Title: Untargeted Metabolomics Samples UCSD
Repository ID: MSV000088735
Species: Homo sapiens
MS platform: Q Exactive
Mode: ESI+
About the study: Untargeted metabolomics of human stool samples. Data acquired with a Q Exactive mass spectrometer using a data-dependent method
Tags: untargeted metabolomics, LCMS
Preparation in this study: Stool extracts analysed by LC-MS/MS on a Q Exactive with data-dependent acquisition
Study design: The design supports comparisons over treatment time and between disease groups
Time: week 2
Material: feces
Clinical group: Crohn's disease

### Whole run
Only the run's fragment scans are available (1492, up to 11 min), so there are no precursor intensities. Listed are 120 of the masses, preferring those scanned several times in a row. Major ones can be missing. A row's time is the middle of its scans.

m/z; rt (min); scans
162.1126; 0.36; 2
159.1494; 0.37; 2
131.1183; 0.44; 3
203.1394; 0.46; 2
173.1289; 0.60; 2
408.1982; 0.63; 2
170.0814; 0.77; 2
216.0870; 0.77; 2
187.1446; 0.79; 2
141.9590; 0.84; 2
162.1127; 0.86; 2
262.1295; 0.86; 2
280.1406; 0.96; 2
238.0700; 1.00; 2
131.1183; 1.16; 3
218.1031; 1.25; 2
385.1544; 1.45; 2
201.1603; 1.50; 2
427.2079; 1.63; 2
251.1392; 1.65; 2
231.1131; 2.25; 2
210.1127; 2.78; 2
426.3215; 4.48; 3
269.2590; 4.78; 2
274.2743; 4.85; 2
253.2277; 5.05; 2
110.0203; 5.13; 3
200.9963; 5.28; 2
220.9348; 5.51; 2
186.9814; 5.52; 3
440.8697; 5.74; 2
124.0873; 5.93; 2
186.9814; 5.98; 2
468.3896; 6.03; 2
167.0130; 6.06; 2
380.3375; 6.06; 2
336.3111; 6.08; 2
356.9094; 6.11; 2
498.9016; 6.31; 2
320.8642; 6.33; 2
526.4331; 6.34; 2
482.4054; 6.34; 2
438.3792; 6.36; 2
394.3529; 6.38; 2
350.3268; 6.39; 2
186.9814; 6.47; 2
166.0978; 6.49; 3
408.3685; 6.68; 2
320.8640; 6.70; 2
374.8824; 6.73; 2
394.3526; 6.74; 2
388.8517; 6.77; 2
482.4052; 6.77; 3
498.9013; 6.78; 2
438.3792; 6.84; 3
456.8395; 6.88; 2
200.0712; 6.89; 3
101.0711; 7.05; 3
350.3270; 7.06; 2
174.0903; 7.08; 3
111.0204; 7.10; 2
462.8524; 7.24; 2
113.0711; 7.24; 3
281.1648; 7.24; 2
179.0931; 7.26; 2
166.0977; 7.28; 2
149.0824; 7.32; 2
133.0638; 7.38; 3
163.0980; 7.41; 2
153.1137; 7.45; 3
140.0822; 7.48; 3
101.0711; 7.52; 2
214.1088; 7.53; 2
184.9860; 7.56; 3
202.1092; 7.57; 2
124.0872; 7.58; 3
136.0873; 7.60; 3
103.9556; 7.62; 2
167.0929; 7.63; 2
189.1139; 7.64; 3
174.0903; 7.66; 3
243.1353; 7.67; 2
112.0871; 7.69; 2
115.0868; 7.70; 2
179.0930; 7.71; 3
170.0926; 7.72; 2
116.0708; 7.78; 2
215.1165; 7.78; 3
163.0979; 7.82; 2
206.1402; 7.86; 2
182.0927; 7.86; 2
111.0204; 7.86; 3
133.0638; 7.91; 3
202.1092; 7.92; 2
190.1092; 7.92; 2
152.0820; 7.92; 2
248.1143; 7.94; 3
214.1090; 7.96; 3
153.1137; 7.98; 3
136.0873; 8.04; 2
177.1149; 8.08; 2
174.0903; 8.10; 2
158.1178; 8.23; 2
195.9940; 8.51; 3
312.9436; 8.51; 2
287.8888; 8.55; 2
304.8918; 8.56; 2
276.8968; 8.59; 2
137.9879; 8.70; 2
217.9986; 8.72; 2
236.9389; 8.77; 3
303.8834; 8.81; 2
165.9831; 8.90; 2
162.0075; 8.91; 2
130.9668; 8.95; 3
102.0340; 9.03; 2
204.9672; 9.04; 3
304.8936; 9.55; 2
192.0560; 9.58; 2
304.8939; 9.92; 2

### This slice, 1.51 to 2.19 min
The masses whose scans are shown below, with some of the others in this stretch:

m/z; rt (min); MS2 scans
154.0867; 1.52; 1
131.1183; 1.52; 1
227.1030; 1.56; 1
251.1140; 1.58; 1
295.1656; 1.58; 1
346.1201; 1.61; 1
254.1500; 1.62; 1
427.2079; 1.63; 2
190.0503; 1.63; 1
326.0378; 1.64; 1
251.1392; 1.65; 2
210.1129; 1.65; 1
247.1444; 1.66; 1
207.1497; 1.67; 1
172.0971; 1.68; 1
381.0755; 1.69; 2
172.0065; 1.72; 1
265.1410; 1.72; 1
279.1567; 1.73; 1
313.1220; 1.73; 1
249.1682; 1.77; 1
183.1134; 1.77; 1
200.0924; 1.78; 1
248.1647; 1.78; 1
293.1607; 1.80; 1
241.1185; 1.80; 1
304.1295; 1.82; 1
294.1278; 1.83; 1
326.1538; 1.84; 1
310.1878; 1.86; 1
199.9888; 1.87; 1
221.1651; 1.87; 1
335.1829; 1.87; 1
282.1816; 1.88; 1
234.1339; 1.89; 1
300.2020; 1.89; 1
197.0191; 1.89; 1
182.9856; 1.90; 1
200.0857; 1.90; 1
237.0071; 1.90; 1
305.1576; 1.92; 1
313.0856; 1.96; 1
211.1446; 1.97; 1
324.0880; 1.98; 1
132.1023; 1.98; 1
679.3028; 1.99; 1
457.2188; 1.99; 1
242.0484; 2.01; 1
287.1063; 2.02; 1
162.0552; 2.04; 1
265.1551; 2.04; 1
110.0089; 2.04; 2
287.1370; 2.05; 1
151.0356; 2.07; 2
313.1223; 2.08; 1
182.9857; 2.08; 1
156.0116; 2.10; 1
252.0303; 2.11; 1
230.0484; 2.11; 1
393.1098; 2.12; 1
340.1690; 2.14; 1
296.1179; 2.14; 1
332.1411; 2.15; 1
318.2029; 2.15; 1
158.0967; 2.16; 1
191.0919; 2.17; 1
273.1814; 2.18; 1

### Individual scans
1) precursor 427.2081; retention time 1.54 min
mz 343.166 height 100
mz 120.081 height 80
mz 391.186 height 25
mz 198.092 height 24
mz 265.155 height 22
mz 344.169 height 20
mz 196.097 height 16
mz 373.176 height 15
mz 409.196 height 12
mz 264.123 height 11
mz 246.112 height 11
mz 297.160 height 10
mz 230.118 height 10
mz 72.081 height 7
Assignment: C20H31N2O8+; most likely C20H30N2O8 as [M+H]+. No structure assigned. (p = 0.98).
Annotated peaks: 72.081 C4H10N+ | 120.081 C8H10N+ | 196.097 C10H14NO3+ | 198.092 C13H12NO+ | 230.118 C14H16NO2+ | 246.112 C14H16NO3+ | 264.123 C14H18NO4+ | 265.155 C14H21N2O3+ | 297.160 C18H21N2O2+ | 343.166 C19H23N2O4+ | 373.176 C20H25N2O5+ loss of 3 H2O | 391.186 C20H27N2O6+ loss of 2 H2O
Candidates for C20H30N2O8 [M+H]+, with the chance of each: CC(C)C(NC(=O)C(Cc1ccccc1)NCC(=O)C(O)C(O)C(O)CO)C(=O)O (in silico): 0.13 | something else: 0.87

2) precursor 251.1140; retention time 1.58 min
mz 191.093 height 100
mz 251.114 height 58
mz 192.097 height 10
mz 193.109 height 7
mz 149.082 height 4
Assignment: The ion is best explained as C11H15N4O3+.
Annotated peaks: 149.082 C7H9N4+ | 191.093 C9H11N4O+ loss of C2H4O2 | 193.109 C9H13N4O+ loss of C2H2O2 | 251.114 precursor

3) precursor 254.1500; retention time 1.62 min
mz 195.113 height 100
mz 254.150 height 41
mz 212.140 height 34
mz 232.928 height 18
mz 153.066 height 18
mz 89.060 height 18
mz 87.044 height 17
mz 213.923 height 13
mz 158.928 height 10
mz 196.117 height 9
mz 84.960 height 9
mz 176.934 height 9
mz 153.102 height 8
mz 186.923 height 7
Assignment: Best ion formula, uncertain: C12H20N3O3+. This ion alone may not settle the call. (p = 0.73).
Annotated peaks: 87.044 C4H7O2+ | 153.066 C7H9N2O2+ | 153.102 C8H13N2O+ | 195.113 C10H15N2O2+ loss of C2H5NO | 212.140 C10H18N3O2+ loss of C2H2O | 254.150 precursor

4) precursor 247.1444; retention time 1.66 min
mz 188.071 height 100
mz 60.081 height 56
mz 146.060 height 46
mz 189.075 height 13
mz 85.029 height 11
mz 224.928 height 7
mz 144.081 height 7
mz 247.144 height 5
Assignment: C14H18N2O2, seen as [M+H]+. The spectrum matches Hypaphorine, C[N+](C)(C)C(Cc1c[nH]c2ccccc12)C(=O)[O-] (MSI level 2).
Annotated peaks: 60.081 C3H10N+ protonated trimethylamine | 144.081 C10H10N+ | 146.060 C9H8NO+ | 188.071 C11H10NO2+ loss of C3H9N | 247.144 precursor

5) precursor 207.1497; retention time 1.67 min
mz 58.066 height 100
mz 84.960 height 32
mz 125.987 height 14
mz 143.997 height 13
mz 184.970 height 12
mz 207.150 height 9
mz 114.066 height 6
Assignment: C12H19N2O+; most likely C12H18N2O as [M+H]+. No structure assigned. (p = 0.93). Likely class: Carboxylic acids and derivatives.
Annotated peaks: 58.066 C3H8N+ | 207.150 precursor
Candidates for C12H18N2O [M+H]+, with the chance of each: Norlidocaine, CCNCC(=O)Nc1c(C)cccc1C: 0.38 | 2-(dimethylamino)-N-(2,6-dimethylphenyl)acetamide, Cc1cccc(C)c1NC(=O)CN(C)C: 0.05 | something else: 0.57

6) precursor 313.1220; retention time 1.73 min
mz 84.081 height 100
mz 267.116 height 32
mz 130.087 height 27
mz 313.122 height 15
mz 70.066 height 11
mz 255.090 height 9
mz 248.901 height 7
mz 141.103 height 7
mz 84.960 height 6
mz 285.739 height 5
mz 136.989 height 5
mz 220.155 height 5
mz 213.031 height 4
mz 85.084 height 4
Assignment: C14H21N2O4S+; most likely C14H20N2O4S as [M+H]+. No structure assigned. (p = 0.70).
Annotated peaks: 70.066 C4H8N+ | 84.081 C5H10N+ | 130.087 C6H12NO2+ | 141.103 C7H13N2O+ | 267.116 C13H19N2O2S+ loss of CH2O2 | 313.122 precursor

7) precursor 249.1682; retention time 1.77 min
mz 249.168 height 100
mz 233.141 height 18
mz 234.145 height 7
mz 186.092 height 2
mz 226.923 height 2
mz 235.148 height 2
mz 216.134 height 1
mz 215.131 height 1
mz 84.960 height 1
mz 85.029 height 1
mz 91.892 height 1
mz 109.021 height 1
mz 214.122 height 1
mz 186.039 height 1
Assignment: The ion is C15H22NO2+. The selected precursor is its M+1 isotope peak. (p = 0.93)

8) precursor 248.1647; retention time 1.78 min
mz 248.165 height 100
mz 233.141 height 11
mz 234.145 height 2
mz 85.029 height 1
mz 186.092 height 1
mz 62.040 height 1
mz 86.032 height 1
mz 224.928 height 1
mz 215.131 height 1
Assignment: The ion is C15H22NO2+. (p = 0.96).
Annotated peaks: 85.029 C4H5O2+ | 186.092 C12H12NO+ | 233.141 C14H19NO2+• | 248.165 precursor
Candidates for C15H21NO2 [M+H]+, with the chance of each: 1-butyl-6,7-dimethoxy-3,4-dihydroisoquinoline, CCCCC1=NCCc2cc(OC)c(OC)cc21: 0.10 | Naxagolide, CCCN1CCOC2c3cc(O)ccc3CCC21: 0.03 | something else: 0.87

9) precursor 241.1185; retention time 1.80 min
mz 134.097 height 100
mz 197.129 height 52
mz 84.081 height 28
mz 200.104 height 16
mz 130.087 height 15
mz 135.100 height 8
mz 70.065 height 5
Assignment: C11H17N2O4+; most likely C11H16N2O4 as [M+H]+. No structure assigned. (p = 0.91). Likely class: Carboxylic acids and derivatives.
Annotated peaks: 70.065 C4H8N+ | 84.081 C5H10N+ | 130.087 C6H12NO2+ | 134.097 C9H12N+ | 197.129 C10H17N2O2+ loss of CO2
Candidates for C11H16N2O4 [M+H]+, with the chance of each: NC(CCCCn1cccc1C(=O)O)C(=O)O (in silico): 0.12 | something else: 0.88

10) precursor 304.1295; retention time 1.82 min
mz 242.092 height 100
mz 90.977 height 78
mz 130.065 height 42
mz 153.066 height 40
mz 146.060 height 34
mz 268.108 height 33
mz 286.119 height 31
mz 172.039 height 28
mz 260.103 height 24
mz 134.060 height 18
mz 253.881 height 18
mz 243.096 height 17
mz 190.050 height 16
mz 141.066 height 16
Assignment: C15H18N3O4+; most likely C15H17N3O4 as [M+H]+. No structure assigned. (p = 0.81).
Annotated peaks: 130.065 C9H8N+ | 134.060 C8H8NO+ | 141.066 C6H9N2O2+ | 146.060 C9H8NO+ | 153.066 C7H9N2O2+ | 172.039 C10H6NO2+ | 190.050 C10H8NO3+ | 242.092 C13H12N3O2+ loss of C2H6O2 | 260.103 C13H14N3O3+ loss of C2H4O | 268.108 C15H14N3O2+ loss of 2 H2O | 286.119 C15H16N3O3+ loss of H2O

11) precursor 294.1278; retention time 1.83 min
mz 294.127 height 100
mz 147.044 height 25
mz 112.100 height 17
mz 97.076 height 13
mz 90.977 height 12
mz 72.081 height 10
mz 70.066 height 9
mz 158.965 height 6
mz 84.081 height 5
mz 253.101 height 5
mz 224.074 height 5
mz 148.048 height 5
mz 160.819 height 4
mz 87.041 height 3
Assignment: Low-mass fragments fit 97.076 C5H9N2+, 84.081 C5H10N+, 72.081 C4H10N+, 70.066 C4H8N+. Tentative formulas, best first: C14H20N3O2S+, score 0.21. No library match.

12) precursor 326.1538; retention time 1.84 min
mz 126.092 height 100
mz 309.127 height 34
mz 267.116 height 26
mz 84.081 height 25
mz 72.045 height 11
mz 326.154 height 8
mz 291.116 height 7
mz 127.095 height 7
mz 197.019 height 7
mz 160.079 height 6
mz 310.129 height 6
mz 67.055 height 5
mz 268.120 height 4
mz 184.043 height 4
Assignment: C15H24N3O3S+; most likely C15H20N2O3S as [M+NH4]+. No structure assigned. (p = 0.89).
Annotated peaks: 67.055 C5H7+ | 72.045 C3H6NO+ | 84.081 C5H10N+ | 126.092 C7H12NO+ | 160.079 C7H14NOS+ | 184.043 C8H10NO2S+ | 267.116 C13H19N2O2S+ loss of C2H5NO | 291.116 C15H19N2O2S+ loss of H2O + NH3 | 309.127 C15H21N2O3S+ loss of NH3 | 326.154 precursor

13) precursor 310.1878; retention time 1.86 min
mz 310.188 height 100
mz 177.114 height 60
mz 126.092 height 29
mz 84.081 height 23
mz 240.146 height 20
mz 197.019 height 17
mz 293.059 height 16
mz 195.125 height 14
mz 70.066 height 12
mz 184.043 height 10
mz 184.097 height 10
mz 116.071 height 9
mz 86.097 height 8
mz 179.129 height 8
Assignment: The ion is C14H24N5O3+. This ion alone may not settle the call. (p = 0.91).
Annotated peaks: 70.066 C4H8N+ | 84.081 C5H10N+ | 86.097 C5H12N+ | 116.071 C5H10NO2+ | 126.092 C7H12NO+ | 179.129 C9H15N4+ | 184.097 C9H14NO3+ | 195.125 C9H15N4O+ | 240.146 C10H18N5O2+ loss of C4H6O | 310.188 precursor

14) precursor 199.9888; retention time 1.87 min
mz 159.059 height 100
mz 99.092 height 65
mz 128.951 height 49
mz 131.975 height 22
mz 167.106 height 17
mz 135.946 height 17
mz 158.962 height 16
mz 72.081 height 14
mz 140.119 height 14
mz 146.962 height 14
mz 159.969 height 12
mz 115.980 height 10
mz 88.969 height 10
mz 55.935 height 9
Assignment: Reads as inorganic or metal-containing ion. This scan alone may not settle the call. (p = 0.78)

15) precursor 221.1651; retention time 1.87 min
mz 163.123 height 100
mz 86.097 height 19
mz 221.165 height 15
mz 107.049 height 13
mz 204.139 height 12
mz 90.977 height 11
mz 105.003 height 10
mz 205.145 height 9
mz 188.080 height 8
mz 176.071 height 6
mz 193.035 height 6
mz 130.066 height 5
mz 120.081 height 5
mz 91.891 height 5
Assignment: C13H21N2O+; most likely C13H20N2O as [M+H]+. No structure assigned. (p = 0.93). Likely class: Benzene and substituted derivatives. This scan alone may not settle the call.
Annotated peaks: 86.097 C5H12N+ | 107.049 C7H7O+ | 120.081 C8H10N+ | 163.123 C10H15N2+ loss of C3H6O | 204.139 C13H18NO+ loss of NH3 | 221.165 precursor
Candidates for C13H20N2O [M+H]+, with the chance of each: N-(5-aminopentyl)-2-phenylacetamide, NCCCCCNC(=O)Cc1ccccc1 (in silico): 0.20 | something else: 0.80

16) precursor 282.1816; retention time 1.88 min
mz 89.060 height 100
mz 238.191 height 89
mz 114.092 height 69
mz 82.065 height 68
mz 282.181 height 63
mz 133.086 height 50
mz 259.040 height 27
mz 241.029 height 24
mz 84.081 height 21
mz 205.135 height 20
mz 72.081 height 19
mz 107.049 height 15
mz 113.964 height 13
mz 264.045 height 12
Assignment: C14H24N3O3+; most likely C14H23N3O3 as [M+H]+. No structure assigned. (p = 0.81).
Annotated peaks: 72.081 C4H10N+ | 82.065 C5H8N+ | 84.081 C5H10N+ | 107.049 C7H7O+ | 114.092 C6H12NO+ | 205.135 C12H17N2O+ loss of C2H7NO2 | 238.191 C13H24N3O+ loss of CO2 | 282.181 precursor

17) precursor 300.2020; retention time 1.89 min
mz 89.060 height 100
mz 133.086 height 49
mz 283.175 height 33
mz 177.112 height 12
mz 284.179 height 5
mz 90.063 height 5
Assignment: Tentatively Hexaethylene glycol, OCCOCCOCCOCCOCCOCCO (C12H26O7, [M+NH4]+). (p = 0.68). Likely class: Organooxygen compounds.
Annotated peaks: 89.060 C4H9O2+ | 133.086 C6H13O3+ | 283.175 C12H27O7+ loss of NH3
Candidates for C12H26O7 [M+NH4]+, with the chance of each: Hexaethylene glycol, OCCOCCOCCOCCOCCOCCO: 0.68 | something else: 0.32

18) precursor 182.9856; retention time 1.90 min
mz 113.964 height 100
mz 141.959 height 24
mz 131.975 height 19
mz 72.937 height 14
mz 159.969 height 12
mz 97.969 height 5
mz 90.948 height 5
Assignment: Reads as inorganic or metal-containing ion. (p = 0.80)

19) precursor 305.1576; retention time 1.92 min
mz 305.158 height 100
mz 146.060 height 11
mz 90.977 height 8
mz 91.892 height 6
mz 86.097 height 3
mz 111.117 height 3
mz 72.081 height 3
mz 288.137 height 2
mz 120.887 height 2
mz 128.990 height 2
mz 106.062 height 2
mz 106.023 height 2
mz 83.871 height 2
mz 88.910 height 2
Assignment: Comes out with scan 17, and together they fit one molecule, C12H26O7, as [M+NH4]+ there and [M+Na]+ here. From this scan alone: Low-mass fragments fit 111.117 C8H15+, 86.097 C5H12N+, 72.081 C4H10N+. No confident formula. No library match.

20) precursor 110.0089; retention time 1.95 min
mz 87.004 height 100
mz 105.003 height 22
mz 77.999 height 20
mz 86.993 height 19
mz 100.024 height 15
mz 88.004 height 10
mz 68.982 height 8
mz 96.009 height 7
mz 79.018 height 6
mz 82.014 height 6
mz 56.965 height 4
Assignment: Probably not a sample metabolite as such: magnesium adduct ion, MgC3H4NO2+. (p = 0.94)

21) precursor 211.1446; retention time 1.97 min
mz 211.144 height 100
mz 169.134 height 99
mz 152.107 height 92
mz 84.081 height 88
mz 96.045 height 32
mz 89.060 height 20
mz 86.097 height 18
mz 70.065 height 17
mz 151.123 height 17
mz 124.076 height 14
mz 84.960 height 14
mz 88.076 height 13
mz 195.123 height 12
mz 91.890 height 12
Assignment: The ion is C11H19N2O2+. (p = 1.00).
Annotated peaks: 70.065 C4H8N+ | 84.081 C5H10N+ | 86.097 C5H12N+ | 88.076 C4H10NO+ | 96.045 C5H6NO+ | 124.076 C7H10NO+ loss of C4H9NO | 151.123 C9H15N2+ loss of C2H4O2 | 152.107 C9H14NO+ loss of C2H5NO | 169.134 C9H17N2O+ loss of C2H2O | 211.144 precursor

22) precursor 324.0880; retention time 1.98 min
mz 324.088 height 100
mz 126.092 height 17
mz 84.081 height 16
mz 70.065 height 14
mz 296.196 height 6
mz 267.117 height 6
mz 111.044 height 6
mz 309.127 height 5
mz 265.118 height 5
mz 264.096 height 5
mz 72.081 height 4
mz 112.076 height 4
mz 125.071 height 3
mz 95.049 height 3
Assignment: Low-mass fragments fit 126.092 C7H12NO+, 125.071 C6H9N2O+, 112.076 C6H10NO+, 111.044 C6H7O2+, 95.049 C6H7O+, 84.081 C5H10N+, 72.081 C4H10N+, 70.065 C4H8N+. No confident formula. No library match.

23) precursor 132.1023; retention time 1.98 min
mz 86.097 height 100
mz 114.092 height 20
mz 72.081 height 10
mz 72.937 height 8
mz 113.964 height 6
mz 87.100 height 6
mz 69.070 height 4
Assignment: C6H14NO2+; most likely C6H13NO2 as [M+H]+. No structure assigned. (p = 0.98).
Annotated peaks: 69.070 C5H9+ loss of CH5NO2 | 72.081 C4H10N+ loss of C2H4O2 | 86.097 C5H12N+ loss of CH2O2 | 114.092 C6H12NO+ loss of H2O
Candidates for C6H13NO2 [M+H]+, with the chance of each: Leucine, CC(C)CC(N)C(=O)O: 0.29 | Isoleucine, CCC(C)C(N)C(=O)O: 0.12 | Norleucine, CCCCC(N)C(=O)O: 0.05 | something else: 0.54

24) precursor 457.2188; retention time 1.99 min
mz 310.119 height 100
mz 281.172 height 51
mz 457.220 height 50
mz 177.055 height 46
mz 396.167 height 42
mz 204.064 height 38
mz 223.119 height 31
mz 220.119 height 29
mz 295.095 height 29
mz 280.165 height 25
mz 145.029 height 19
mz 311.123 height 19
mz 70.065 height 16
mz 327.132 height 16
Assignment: Low-mass fragments fit 70.065 C4H8N+. No confident formula. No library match.

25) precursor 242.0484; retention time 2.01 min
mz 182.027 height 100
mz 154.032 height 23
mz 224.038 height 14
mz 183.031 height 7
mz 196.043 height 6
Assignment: C10H12NO4S+; most likely C10H11NO4S as [M+H]+. No structure assigned. (p = 0.89).
Annotated peaks: 154.032 C7H8NOS+ loss of C3H4O3 | 182.027 C8H8NO2S+ loss of C2H4O2 | 196.043 C9H10NO2S+ loss of CH2O2 | 224.038 C10H10NO3S+ loss of H2O
Candidates for C10H11NO4S [M+H]+, with the chance of each: 2-(5-acetamido-2-hydroxyphenyl)sulfanylacetic acid, CC(=O)Nc1ccc(O)c(SCC(=O)O)c1: 0.50 | something else: 0.50

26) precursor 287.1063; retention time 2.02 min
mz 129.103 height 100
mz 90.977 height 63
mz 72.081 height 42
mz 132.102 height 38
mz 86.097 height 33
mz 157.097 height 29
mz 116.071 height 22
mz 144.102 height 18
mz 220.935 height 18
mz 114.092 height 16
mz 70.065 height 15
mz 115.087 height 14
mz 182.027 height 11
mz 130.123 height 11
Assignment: Best ion formula, uncertain: C12H19N2O4S+. (p = 0.54).
Annotated peaks: 70.065 C4H8N+ | 72.081 C4H10N+ | 86.097 C5H12N+ | 114.092 C6H12NO+ | 115.087 C5H11N2O+ | 116.071 C5H10NO2+ | 129.103 C6H13N2O+ | 130.123 C7H16NO+ | 132.102 C6H14NO2+ | 144.102 C7H14NO2+ | 157.097 C7H13N2O2+ | 182.027 C8H8NO2S+

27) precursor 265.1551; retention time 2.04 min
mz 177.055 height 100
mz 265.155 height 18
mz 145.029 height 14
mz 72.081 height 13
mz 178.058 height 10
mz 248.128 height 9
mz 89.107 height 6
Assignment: C14H20N2O3, seen as [M+H]+. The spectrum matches Feruloylputrescine, COc1cc(C=CC(=O)NCCCCN)ccc1O (MSI level 2).
Annotated peaks: 72.081 C4H10N+ (piece *CCCCN) | 89.107 C4H13N2+ (piece *NCCCCN) | 145.029 C9H5O2+ | 177.055 C10H9O3+ feruloyl acylium | 248.128 C14H18NO3+ loss of NH3 | 265.155 precursor

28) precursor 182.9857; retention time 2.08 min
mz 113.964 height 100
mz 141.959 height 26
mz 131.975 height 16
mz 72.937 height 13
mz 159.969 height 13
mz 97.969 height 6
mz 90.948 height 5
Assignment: Reads as inorganic or metal-containing ion. (p = 0.80)

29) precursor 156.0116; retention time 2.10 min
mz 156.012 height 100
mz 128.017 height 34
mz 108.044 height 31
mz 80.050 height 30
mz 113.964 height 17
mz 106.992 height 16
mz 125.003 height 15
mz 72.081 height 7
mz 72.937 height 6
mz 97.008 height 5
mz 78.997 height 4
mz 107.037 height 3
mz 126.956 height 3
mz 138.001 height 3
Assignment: C6H6NO2S+; most likely C6H5NO2S as [M+H]+. No structure assigned. (p = 0.92).
Annotated peaks: 80.050 C5H6N+ loss of CO2S | 108.044 C6H6NO+ loss of OS | 113.964 C3NO2S+ loss of C3H6 | 128.017 C5H6NOS+ loss of CO | 138.001 C6H4NOS+ loss of H2O | 156.012 precursor

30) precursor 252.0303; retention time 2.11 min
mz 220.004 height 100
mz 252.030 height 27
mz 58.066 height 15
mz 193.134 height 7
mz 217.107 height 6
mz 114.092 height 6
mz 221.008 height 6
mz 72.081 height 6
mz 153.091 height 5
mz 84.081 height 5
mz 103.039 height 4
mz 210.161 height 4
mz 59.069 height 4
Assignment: Precursor loses CH4O to 220.004. Low-mass fragments fit 72.081 C4H10N+, 58.066 C3H8N+. No confident formula. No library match.

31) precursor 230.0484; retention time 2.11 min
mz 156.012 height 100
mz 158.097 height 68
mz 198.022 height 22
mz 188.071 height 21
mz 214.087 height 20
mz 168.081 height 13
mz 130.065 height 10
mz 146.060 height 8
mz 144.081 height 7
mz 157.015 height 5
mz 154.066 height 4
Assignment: Precursor loses CH4O to 198.022. No confident formula. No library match.

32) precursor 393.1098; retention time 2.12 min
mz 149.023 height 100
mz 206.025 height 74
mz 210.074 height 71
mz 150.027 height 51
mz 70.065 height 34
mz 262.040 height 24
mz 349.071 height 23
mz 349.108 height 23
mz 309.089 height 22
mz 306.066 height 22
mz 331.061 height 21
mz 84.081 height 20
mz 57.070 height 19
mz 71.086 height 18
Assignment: Low-mass fragments fit 84.081 C5H10N+, 71.086 C5H11+, 70.065 C4H8N+, 57.070 C4H9+. No confident formula. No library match.

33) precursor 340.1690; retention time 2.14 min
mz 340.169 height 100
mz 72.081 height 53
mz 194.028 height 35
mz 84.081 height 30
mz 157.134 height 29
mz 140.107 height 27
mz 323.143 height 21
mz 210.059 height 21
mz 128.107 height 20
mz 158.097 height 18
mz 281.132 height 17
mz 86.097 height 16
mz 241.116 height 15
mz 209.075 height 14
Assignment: Best ion formula, uncertain: C16H26N3O3S+. (p = 0.57).
Annotated peaks: 72.081 C4H10N+ | 84.081 C5H10N+ | 86.097 C5H12N+ | 128.107 C7H14NO+ | 140.107 C8H14NO+ | 157.134 C8H17N2O+ | 158.097 C11H12N+ | 194.028 C9H8NO2S+ | 209.075 C10H13N2OS+ | 210.059 C10H12NO2S+ | 281.132 C14H21N2O2S+ loss of C2H5NO | 323.143 C16H23N2O3S+ loss of NH3 | 340.169 precursor

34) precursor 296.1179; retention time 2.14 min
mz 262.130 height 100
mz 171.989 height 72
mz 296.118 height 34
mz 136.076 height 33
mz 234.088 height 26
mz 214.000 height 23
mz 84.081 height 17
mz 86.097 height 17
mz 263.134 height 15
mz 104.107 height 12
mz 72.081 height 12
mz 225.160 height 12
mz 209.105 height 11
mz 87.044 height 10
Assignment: Precursor loses H2S to 262.130. Low-mass fragments fit 136.076 C8H10NO+, 104.107 C5H14NO+, 87.044 C4H7O2+, 86.097 C5H12N+, 84.081 C5H10N+, 72.081 C4H10N+. No confident formula. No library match.

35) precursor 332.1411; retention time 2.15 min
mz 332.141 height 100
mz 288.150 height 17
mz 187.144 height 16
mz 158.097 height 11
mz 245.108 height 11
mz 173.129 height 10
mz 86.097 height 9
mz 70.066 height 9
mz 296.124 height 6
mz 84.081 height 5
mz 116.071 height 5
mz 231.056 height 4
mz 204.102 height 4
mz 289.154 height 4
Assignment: C17H19FN3O3+; most likely C17H18FN3O3 as [M+H]+. No structure assigned. (p = 0.89). Likely class: Quinolines and derivatives.
Annotated peaks: 70.066 C4H8N+ | 84.081 C5H10N+ | 86.097 C5H12N+ | 116.071 C5H10NO2+ | 204.102 C12H14NO2+ | 231.056 C12H8FN2O2+ | 332.141 precursor

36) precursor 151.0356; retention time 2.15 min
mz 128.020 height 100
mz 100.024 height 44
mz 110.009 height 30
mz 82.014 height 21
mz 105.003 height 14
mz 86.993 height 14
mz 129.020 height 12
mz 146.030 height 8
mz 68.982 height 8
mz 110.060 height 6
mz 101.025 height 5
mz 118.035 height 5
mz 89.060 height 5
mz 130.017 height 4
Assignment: Probably not a sample metabolite as such: magnesium adduct ion, MgC5H7N2O2+. (p = 0.79)

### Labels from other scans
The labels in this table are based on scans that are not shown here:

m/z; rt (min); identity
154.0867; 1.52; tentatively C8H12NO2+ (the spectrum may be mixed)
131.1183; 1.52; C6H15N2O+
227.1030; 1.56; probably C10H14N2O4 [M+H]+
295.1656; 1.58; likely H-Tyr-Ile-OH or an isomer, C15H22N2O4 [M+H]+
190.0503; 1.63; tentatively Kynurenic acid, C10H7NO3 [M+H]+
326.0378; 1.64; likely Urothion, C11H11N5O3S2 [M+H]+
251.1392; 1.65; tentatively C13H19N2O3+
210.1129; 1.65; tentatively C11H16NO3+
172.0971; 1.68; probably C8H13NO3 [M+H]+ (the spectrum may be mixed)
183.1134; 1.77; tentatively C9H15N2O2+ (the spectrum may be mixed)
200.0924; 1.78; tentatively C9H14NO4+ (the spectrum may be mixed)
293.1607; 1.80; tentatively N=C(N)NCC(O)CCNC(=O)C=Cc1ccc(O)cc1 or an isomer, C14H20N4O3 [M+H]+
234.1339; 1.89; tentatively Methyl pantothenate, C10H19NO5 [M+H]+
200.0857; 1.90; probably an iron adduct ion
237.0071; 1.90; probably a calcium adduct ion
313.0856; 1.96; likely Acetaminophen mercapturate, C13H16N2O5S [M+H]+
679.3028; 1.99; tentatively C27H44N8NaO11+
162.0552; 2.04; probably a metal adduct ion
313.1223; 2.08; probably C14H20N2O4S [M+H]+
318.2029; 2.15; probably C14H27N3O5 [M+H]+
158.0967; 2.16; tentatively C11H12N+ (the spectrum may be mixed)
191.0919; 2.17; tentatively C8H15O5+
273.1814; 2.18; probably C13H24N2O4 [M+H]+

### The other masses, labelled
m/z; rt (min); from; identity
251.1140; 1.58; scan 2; C11H15N4O3+
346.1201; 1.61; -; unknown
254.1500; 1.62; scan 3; tentatively C12H20N3O3+
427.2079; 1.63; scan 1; probably C20H30N2O8 [M+H]+
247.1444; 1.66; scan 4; putatively Hypaphorine, C14H18N2O2 [M+H]+
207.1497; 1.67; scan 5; probably C12H18N2O [M+H]+
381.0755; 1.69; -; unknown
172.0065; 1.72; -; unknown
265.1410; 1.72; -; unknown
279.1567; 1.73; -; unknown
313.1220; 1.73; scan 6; probably C14H20N2O4S [M+H]+
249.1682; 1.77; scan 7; perhaps an isotope peak of C15H22NO2+
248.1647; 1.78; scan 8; C15H22NO2+
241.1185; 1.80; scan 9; probably C11H16N2O4 [M+H]+
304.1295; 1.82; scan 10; probably C15H17N3O4 [M+H]+
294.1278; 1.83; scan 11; unknown
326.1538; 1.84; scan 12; probably C15H20N2O3S [M+NH4]+
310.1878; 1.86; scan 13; probably C14H24N5O3+
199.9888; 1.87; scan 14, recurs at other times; probably an inorganic or metal-containing ion (perhaps background, or a peak's tail)
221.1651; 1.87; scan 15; probably C13H20N2O [M+H]+
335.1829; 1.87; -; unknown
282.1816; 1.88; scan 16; probably C14H23N3O3 [M+H]+
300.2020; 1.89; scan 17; tentatively Hexaethylene glycol, C12H26O7 [M+NH4]+, usually a lab contaminant
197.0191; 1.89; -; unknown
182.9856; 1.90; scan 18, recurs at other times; probably an inorganic or metal-containing ion (perhaps background, or a peak's tail)
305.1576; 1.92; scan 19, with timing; probably [M+Na]+ of the molecule that gives 300.2020 (tentatively Hexaethylene glycol), usually a lab contaminant
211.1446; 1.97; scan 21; C11H19N2O2+
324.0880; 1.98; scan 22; unknown
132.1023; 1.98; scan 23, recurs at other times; probably C6H13NO2 [M+H]+ (perhaps background, or a peak's tail)
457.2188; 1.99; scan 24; unknown
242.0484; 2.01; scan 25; probably C10H11NO4S [M+H]+
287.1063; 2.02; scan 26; tentatively C12H19N2O4S+
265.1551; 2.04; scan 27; putatively Feruloylputrescine, C14H20N2O3 [M+H]+
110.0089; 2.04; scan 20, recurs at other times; probably a magnesium adduct ion (perhaps background, or a peak's tail)
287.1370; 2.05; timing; probably [M+Na]+ of the molecule that gives 265.1551 (putatively Feruloylputrescine)
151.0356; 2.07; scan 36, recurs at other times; probably a magnesium adduct ion (perhaps background, or a peak's tail)
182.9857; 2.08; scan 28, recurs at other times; probably an inorganic or metal-containing ion (perhaps background, or a peak's tail)
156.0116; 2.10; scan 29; probably C6H5NO2S [M+H]+
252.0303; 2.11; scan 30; unknown
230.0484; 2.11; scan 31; unknown
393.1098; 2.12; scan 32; unknown
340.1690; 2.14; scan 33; tentatively C16H26N3O3S+
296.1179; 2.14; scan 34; unknown
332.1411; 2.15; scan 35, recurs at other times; probably C17H18FN3O3 [M+H]+ (perhaps background, or a peak's tail)

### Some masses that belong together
- At 1.89 min, 2 masses probably come from one molecule, tentatively Hexaethylene glycol (C12H26O7), usually a lab contaminant: 300.2020 [M+NH4]+ and 305.1576 [M+Na]+.
- At 2.04 min, 2 masses probably come from one molecule, putatively Feruloylputrescine (C14H20N2O3): 265.1551 [M+H]+ and 287.1370 [M+Na]+.